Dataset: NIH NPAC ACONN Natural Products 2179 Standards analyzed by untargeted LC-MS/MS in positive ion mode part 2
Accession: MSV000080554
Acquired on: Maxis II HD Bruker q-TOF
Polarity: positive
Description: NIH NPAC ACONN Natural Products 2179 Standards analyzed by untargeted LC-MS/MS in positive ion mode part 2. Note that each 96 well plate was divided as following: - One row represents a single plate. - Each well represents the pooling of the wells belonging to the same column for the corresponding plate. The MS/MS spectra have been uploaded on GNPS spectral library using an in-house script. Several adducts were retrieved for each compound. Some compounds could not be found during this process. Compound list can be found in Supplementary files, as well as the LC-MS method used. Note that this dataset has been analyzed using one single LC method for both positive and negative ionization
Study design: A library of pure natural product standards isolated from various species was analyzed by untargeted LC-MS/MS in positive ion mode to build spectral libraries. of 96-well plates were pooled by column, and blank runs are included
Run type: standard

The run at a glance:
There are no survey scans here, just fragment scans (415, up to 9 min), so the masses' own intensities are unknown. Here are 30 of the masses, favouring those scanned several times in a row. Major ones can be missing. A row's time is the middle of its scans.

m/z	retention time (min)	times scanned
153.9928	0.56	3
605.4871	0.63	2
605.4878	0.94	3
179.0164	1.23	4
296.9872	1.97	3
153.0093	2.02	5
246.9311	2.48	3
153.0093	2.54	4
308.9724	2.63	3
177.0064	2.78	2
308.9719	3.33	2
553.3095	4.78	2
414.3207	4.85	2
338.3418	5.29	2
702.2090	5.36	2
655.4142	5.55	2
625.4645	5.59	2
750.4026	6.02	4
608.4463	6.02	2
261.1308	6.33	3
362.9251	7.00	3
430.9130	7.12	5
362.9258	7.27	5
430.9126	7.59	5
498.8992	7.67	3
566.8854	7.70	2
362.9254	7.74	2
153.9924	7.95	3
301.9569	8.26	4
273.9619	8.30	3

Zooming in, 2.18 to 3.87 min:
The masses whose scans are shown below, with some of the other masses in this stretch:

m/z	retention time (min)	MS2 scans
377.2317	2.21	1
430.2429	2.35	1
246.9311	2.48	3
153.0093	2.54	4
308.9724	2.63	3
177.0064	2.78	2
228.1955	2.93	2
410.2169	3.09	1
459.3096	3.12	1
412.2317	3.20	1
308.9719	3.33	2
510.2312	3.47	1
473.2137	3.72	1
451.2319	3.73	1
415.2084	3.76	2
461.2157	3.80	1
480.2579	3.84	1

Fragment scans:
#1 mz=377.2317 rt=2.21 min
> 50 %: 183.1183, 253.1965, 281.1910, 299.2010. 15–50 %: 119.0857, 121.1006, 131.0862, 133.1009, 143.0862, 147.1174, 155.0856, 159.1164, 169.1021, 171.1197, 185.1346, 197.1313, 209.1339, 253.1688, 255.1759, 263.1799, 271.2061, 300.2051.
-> The ion is C22H33O5+. Confidence 0.99.

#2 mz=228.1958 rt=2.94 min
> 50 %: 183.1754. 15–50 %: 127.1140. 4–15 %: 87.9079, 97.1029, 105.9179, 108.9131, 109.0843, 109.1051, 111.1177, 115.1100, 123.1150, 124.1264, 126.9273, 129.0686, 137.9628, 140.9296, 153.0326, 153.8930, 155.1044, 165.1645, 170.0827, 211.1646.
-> The ion is C13H26NO2+. Confidence 0.96.

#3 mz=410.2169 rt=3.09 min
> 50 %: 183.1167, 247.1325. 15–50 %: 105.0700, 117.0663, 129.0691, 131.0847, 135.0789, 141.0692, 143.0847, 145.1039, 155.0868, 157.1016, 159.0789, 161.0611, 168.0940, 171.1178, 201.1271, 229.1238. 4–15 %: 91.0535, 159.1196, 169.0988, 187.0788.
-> Likely formula C21H28O7 ([M+NH4]+, ion C21H32NO7+). Confidence 0.98. Class: Prenol lipids.

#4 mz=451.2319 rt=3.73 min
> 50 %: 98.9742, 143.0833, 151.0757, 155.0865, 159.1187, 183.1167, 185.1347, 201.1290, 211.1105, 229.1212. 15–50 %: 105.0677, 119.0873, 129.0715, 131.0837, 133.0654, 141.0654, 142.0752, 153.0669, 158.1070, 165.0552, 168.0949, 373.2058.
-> The ion is C24H35O8+. Confidence 0.94.

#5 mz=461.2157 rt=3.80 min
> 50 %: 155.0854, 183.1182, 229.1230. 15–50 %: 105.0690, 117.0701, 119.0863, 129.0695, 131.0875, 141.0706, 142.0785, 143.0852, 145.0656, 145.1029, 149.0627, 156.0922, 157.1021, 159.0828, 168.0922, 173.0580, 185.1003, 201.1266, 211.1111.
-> The ion is C25H33O8+. Confidence 0.97.

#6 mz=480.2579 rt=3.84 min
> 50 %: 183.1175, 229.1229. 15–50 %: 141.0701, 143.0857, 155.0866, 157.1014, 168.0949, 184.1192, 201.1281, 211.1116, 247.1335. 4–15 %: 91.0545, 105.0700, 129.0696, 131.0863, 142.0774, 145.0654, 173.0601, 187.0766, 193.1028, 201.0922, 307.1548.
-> Likely formula C25H34O8 ([M+NH4]+, ion C25H38NO8+). Confidence 0.98. Class: Prenol lipids.
Ranked candidates for C25H34O8 [M+NH4]+: C=C(C)C(=O)OCC1=C(C(C)CCCOC(C)=O)C(OC(=O)C(C)C)C2C(=C)C(=O)OC2C1 (in silico): 0.08 | C=C(C)C(=O)OCC1=C(C(C)CCCOC(=O)C(C)C)C(OC(C)=O)C2C(=C)C(=O)OC2C1 (in silico): 0.04 | not listed: 0.88

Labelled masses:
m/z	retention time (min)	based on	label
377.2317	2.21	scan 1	C22H33O5+
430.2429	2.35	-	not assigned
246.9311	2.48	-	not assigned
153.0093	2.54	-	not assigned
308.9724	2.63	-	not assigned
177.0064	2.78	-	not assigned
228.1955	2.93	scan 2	C13H26NO2+
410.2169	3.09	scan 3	probably C21H28O7 [M+NH4]+
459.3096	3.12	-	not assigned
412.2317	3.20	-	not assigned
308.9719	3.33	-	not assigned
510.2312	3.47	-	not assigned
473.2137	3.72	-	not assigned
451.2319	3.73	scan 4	C24H35O8+
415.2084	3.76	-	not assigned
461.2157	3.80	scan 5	C25H33O8+
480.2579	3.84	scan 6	probably C25H34O8 [M+NH4]+